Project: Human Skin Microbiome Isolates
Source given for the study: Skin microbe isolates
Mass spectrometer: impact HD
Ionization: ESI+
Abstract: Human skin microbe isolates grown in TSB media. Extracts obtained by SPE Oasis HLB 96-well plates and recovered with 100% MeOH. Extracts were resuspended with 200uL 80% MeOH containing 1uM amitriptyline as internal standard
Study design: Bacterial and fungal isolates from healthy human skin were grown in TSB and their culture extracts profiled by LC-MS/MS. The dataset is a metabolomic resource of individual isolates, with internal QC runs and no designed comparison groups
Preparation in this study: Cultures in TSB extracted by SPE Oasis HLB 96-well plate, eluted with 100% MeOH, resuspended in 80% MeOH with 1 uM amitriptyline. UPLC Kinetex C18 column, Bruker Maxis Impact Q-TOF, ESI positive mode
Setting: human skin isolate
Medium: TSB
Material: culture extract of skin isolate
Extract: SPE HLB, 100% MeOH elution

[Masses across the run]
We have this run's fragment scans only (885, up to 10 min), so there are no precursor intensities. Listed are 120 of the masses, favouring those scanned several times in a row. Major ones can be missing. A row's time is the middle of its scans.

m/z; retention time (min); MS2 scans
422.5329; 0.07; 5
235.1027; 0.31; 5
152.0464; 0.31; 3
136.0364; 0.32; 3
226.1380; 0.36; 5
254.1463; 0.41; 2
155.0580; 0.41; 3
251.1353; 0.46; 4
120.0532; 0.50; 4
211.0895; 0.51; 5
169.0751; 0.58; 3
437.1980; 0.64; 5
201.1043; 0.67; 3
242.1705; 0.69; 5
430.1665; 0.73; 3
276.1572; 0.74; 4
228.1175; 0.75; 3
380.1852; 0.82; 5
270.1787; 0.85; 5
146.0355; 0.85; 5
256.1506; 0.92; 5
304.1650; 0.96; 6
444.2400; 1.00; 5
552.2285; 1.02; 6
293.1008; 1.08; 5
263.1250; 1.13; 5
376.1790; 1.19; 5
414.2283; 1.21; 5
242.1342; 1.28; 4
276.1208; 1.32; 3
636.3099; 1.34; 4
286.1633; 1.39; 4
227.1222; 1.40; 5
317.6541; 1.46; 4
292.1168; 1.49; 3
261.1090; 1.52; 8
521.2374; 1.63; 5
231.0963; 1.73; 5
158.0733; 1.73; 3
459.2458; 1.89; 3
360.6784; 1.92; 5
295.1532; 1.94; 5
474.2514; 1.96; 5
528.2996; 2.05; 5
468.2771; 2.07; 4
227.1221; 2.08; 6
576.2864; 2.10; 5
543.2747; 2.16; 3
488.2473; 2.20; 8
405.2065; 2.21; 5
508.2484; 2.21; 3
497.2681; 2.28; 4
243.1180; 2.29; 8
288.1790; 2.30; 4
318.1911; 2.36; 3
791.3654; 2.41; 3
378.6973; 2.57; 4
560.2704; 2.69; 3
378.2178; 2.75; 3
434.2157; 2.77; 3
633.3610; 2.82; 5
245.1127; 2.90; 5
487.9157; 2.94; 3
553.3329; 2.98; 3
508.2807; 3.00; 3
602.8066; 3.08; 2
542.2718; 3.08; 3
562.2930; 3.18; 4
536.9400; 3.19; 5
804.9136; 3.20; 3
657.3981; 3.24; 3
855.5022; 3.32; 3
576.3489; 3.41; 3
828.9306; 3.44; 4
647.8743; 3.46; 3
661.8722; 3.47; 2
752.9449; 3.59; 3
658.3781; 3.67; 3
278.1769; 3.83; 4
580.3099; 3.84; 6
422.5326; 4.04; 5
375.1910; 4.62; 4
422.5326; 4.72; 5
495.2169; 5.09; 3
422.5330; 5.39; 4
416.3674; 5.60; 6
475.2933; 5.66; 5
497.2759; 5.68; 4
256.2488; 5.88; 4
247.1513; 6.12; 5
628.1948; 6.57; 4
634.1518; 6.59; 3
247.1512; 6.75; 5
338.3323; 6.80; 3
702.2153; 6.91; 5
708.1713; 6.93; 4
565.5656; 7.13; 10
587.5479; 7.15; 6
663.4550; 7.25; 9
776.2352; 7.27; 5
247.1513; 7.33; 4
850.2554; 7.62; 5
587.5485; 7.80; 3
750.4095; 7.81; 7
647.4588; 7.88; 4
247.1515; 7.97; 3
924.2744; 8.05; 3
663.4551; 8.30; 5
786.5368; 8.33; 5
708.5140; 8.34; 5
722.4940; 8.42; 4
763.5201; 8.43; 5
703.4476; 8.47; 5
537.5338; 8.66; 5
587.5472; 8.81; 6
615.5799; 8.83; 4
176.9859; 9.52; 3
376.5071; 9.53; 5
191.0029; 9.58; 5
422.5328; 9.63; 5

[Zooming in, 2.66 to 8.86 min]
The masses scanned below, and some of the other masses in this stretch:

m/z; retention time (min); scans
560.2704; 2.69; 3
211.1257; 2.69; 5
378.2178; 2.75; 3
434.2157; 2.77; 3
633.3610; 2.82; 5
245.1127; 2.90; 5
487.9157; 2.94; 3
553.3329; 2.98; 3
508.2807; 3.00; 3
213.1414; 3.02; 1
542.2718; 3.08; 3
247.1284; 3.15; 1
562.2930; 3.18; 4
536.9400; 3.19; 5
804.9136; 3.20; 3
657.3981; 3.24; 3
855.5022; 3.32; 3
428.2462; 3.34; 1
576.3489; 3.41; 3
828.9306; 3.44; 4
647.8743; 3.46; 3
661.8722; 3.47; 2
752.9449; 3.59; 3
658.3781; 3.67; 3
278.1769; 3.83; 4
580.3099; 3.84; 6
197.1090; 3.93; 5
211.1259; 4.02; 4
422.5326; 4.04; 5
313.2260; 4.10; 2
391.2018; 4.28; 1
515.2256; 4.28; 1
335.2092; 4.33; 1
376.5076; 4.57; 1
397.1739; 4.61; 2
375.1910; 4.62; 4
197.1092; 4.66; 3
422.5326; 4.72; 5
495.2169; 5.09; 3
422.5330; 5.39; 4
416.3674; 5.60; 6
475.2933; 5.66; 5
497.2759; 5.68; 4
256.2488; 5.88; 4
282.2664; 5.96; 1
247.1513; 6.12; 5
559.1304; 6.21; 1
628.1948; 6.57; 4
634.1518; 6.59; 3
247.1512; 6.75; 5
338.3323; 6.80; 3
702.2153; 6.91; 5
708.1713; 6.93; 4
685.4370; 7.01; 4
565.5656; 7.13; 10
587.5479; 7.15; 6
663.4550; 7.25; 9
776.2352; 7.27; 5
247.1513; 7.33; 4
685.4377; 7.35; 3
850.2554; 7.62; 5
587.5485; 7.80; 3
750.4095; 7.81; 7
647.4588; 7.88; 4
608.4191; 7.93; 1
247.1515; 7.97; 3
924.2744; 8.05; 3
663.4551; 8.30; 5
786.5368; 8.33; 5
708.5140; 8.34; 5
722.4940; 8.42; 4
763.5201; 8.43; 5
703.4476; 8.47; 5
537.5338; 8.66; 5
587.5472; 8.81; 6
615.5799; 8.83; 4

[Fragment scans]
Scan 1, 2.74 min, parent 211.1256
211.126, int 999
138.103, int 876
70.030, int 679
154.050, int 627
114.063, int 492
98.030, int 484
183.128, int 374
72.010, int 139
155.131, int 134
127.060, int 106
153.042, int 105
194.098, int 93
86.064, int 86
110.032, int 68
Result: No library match. No confident formula. Losses from the precursor: NH3 to 194.098.

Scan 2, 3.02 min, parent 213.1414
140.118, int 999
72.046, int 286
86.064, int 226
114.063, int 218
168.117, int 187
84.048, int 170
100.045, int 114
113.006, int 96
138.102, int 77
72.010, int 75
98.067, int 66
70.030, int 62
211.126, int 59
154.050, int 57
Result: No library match. No confident formula.

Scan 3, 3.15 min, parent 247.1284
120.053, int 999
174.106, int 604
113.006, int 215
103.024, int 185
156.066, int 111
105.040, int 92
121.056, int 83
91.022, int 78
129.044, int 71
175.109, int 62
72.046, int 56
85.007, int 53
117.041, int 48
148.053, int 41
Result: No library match. No confident formula. Losses from the precursor: C3H9NO2 to 156.066. Small ions: 156.066 C7H10NO3+.

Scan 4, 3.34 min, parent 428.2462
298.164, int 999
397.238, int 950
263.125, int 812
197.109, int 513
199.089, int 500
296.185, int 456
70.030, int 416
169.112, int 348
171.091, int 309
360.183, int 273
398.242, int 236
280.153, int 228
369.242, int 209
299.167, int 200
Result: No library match. No confident formula. Losses from the precursor: C5H8 to 360.183. Small ions: 171.091 C11H11N2+.

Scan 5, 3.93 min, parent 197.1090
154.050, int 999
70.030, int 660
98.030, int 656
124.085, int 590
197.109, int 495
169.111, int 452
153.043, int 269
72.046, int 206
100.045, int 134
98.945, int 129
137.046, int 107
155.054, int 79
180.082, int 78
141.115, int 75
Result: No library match. No confident formula.

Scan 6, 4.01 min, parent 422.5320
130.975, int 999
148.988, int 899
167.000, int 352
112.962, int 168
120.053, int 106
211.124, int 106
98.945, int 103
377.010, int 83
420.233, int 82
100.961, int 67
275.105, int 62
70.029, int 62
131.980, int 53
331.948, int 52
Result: Likely inorganic or metal-containing ion. Confidence 0.80.

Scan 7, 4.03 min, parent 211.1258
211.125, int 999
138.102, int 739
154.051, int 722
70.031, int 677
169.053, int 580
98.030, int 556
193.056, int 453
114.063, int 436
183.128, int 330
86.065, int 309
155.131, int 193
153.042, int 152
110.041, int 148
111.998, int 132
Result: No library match. No confident formula.

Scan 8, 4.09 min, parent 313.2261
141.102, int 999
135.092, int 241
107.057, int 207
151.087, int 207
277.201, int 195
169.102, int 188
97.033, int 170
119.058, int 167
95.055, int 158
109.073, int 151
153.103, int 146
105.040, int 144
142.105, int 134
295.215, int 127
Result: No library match. No confident formula. Losses from the precursor: H2O to 295.215. Small ions: 153.103 C8H13N2O+, 141.102 C7H13N2O+, 135.092 C8H11N2+.

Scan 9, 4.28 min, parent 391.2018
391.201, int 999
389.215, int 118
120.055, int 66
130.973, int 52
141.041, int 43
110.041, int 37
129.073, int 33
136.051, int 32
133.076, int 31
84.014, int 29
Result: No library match. No confident formula. Small ions: 133.076 C8H9N2+.

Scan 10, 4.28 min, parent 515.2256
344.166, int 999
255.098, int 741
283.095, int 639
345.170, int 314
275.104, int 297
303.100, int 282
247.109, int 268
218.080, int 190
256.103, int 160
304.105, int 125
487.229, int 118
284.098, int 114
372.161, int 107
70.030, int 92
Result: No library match. No confident formula. Losses from the precursor: CO to 487.229.

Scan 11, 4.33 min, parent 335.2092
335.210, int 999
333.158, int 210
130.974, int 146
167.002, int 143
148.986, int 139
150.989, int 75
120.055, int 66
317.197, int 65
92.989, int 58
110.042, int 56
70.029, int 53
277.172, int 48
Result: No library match. No confident formula. Losses from the precursor: H2O to 317.197. Small ions: 70.029 C3H4NO+.

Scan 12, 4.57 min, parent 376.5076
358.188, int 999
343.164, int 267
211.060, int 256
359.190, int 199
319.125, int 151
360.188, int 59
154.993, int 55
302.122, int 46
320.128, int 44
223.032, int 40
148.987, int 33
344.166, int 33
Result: Likely inorganic or metal-containing ion. This scan alone may not settle the call. Confidence 0.78.

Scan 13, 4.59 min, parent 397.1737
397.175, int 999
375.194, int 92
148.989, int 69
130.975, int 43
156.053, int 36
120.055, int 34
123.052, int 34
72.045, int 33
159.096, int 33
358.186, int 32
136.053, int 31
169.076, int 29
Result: Ion formula probably C20H26N2NaO5+. This scan alone may not settle the call.

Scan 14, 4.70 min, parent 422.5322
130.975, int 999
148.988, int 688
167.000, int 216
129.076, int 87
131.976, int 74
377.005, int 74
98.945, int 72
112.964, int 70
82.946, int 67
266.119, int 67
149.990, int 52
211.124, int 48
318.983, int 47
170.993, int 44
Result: Likely inorganic or metal-containing ion. Confidence 0.80.

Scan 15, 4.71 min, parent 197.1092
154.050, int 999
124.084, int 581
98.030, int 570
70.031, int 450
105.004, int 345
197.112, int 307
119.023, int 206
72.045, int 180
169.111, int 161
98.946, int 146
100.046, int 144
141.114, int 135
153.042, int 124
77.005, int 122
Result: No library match. No confident formula.

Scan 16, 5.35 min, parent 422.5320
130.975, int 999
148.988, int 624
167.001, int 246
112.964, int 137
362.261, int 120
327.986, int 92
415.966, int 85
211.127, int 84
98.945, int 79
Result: Likely inorganic or metal-containing ion. Confidence 0.80.

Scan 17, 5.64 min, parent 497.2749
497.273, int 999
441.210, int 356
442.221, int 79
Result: Ion formula probably C26H34N8NaO+. This scan alone may not settle the call.

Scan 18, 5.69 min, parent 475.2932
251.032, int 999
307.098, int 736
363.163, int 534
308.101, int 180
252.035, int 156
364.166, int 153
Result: Ion formula probably C26H35N8O+. This ion alone may not settle the call. Much of the strong signal is not assigned to this ion.

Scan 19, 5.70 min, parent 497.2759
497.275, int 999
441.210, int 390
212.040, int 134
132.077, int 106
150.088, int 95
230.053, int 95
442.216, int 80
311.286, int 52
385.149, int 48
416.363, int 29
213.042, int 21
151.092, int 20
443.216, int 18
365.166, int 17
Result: Ion formula probably C26H34N8NaO+. This scan alone may not settle the call.

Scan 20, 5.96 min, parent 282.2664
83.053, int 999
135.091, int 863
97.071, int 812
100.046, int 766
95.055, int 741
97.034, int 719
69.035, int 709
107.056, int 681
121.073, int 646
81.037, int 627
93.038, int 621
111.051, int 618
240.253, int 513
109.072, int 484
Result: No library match. No confident formula.

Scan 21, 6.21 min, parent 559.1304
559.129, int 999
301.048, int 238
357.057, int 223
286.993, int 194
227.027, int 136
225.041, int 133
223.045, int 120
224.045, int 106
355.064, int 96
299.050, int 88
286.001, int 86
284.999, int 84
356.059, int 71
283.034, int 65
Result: Ion formula probably C26H25ClN6NaO3S+. This scan alone may not settle the call. Confidence 0.69.
Peaks:
- 559.129 precursor
- 223.045 C14H9NS+•
Structure candidates for C26H25ClN6O3S [M+Na]+, most likely first:
- N#CCCN(C1CCCC1)S(=O)(=O)c1ccc(Nc2ncc3c(n2)-c2ccc(Cl)cc2NC(=O)C3)cc1 0.08
- [C-]#[N+]CCN(C1CCCC1)S(=O)(=O)c1ccc(Nc2ncc3c(n2)-c2ccc(Cl)cc2NC(=O)C3)cc1 0.03
- other 0.89

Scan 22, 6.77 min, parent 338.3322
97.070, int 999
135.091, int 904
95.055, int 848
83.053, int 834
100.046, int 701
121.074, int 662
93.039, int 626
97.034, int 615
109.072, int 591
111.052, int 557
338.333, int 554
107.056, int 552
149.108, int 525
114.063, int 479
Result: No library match. No confident formula. Small ions: 135.091 C8H11N2+.

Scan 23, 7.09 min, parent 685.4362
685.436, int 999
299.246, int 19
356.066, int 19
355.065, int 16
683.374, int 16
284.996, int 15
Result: The ion is C42H63NaO4P+. This ion alone may not settle the call.

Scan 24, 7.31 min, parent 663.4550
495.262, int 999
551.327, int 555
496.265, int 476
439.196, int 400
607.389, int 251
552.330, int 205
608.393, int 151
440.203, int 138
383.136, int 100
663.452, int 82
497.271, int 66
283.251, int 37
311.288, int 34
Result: The ion is C42H64O4P+. This scan alone may not settle the call.

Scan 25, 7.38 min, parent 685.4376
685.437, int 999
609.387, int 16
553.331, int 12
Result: The ion is C42H63NaO4P+. This ion alone may not settle the call.

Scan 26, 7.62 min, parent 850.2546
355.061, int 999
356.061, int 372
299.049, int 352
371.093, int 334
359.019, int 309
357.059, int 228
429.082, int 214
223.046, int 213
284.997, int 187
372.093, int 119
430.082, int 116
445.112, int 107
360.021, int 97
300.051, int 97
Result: Ion formula probably C42H44NO18+. This ion alone may not settle the call. Confidence 0.77.
Peaks:
- 445.112 C22H21O10+
- 430.082 C13H20NO15+
- 429.082 C21H17O10+
- 372.093 C15H18NO10+
- 357.059 C18H13O8+
- 356.061 C14H14NO10+
- 284.997 C6H7NO12+•

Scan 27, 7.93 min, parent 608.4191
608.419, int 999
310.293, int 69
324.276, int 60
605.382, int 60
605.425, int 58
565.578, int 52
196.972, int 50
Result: Ion formula probably C31H64NO6P2+. This scan alone may not settle the call.

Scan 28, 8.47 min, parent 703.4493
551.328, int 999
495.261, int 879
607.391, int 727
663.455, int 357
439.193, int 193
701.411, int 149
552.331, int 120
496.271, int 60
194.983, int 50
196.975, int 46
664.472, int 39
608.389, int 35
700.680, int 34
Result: Ion formula probably C42H65NaO5P+. Confidence 0.87.
Peaks:
- 663.455 C42H64O4P+
- 607.391 C38H56O4P+
- 551.328 C34H48O4P+

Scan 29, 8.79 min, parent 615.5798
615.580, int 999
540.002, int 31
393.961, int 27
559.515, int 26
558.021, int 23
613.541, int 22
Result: Ion formula probably C38H76N2NaO2+. This scan alone may not settle the call.

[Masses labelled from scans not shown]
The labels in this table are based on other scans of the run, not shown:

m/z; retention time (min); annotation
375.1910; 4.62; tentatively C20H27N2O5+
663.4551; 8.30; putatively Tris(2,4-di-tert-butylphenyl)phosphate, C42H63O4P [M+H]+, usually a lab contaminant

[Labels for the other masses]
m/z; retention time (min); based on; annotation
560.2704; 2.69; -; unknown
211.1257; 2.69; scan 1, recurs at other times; unknown (perhaps background, or a peak's tail)
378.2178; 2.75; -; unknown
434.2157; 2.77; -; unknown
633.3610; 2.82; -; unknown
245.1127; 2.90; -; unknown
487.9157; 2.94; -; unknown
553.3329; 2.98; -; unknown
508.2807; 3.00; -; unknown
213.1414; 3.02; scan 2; unknown
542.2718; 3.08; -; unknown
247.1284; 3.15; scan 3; unknown
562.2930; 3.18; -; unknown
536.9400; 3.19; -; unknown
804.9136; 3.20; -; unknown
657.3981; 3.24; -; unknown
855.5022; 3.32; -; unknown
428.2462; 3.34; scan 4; unknown
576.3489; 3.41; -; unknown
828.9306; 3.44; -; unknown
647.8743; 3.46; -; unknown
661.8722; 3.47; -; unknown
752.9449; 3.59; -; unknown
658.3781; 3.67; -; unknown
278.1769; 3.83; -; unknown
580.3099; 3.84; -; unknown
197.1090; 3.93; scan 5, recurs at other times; unknown (perhaps background, or a peak's tail)
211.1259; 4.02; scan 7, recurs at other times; unknown (perhaps background, or a peak's tail)
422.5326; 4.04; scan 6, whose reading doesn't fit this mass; unknown
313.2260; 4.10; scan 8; unknown
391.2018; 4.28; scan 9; unknown
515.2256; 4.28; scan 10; unknown
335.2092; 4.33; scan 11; unknown
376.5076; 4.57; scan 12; probably an inorganic or metal-containing ion
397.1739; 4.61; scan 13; tentatively C20H26N2NaO5+
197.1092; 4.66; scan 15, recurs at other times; unknown (perhaps background, or a peak's tail)
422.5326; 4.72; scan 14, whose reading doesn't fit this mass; unknown
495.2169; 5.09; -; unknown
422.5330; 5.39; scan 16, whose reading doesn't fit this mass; unknown
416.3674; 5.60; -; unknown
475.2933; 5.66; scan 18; tentatively C26H35N8O+ (the spectrum may be mixed)
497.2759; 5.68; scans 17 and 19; tentatively C26H34N8NaO+
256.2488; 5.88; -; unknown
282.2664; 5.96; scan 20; unknown
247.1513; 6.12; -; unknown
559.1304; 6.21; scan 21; tentatively C26H25ClN6NaO3S+
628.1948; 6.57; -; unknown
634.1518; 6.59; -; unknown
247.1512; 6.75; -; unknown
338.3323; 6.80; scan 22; unknown
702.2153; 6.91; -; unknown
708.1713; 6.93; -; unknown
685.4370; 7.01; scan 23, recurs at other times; probably C42H63NaO4P+ (perhaps background, or a peak's tail)
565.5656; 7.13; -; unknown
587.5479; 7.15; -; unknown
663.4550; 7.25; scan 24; probably C42H64O4P+
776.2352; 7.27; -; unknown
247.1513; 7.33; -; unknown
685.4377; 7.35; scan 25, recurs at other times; probably C42H63NaO4P+ (perhaps background, or a peak's tail)
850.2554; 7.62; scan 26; tentatively C42H44NO18+
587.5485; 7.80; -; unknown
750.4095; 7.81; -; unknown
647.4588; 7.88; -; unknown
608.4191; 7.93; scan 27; tentatively C31H64NO6P2+
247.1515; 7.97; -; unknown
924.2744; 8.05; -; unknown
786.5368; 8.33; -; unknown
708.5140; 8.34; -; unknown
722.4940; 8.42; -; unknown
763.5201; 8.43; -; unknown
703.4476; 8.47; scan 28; tentatively C42H65NaO5P+
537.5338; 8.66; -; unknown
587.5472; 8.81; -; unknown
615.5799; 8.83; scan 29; tentatively C38H76N2NaO2+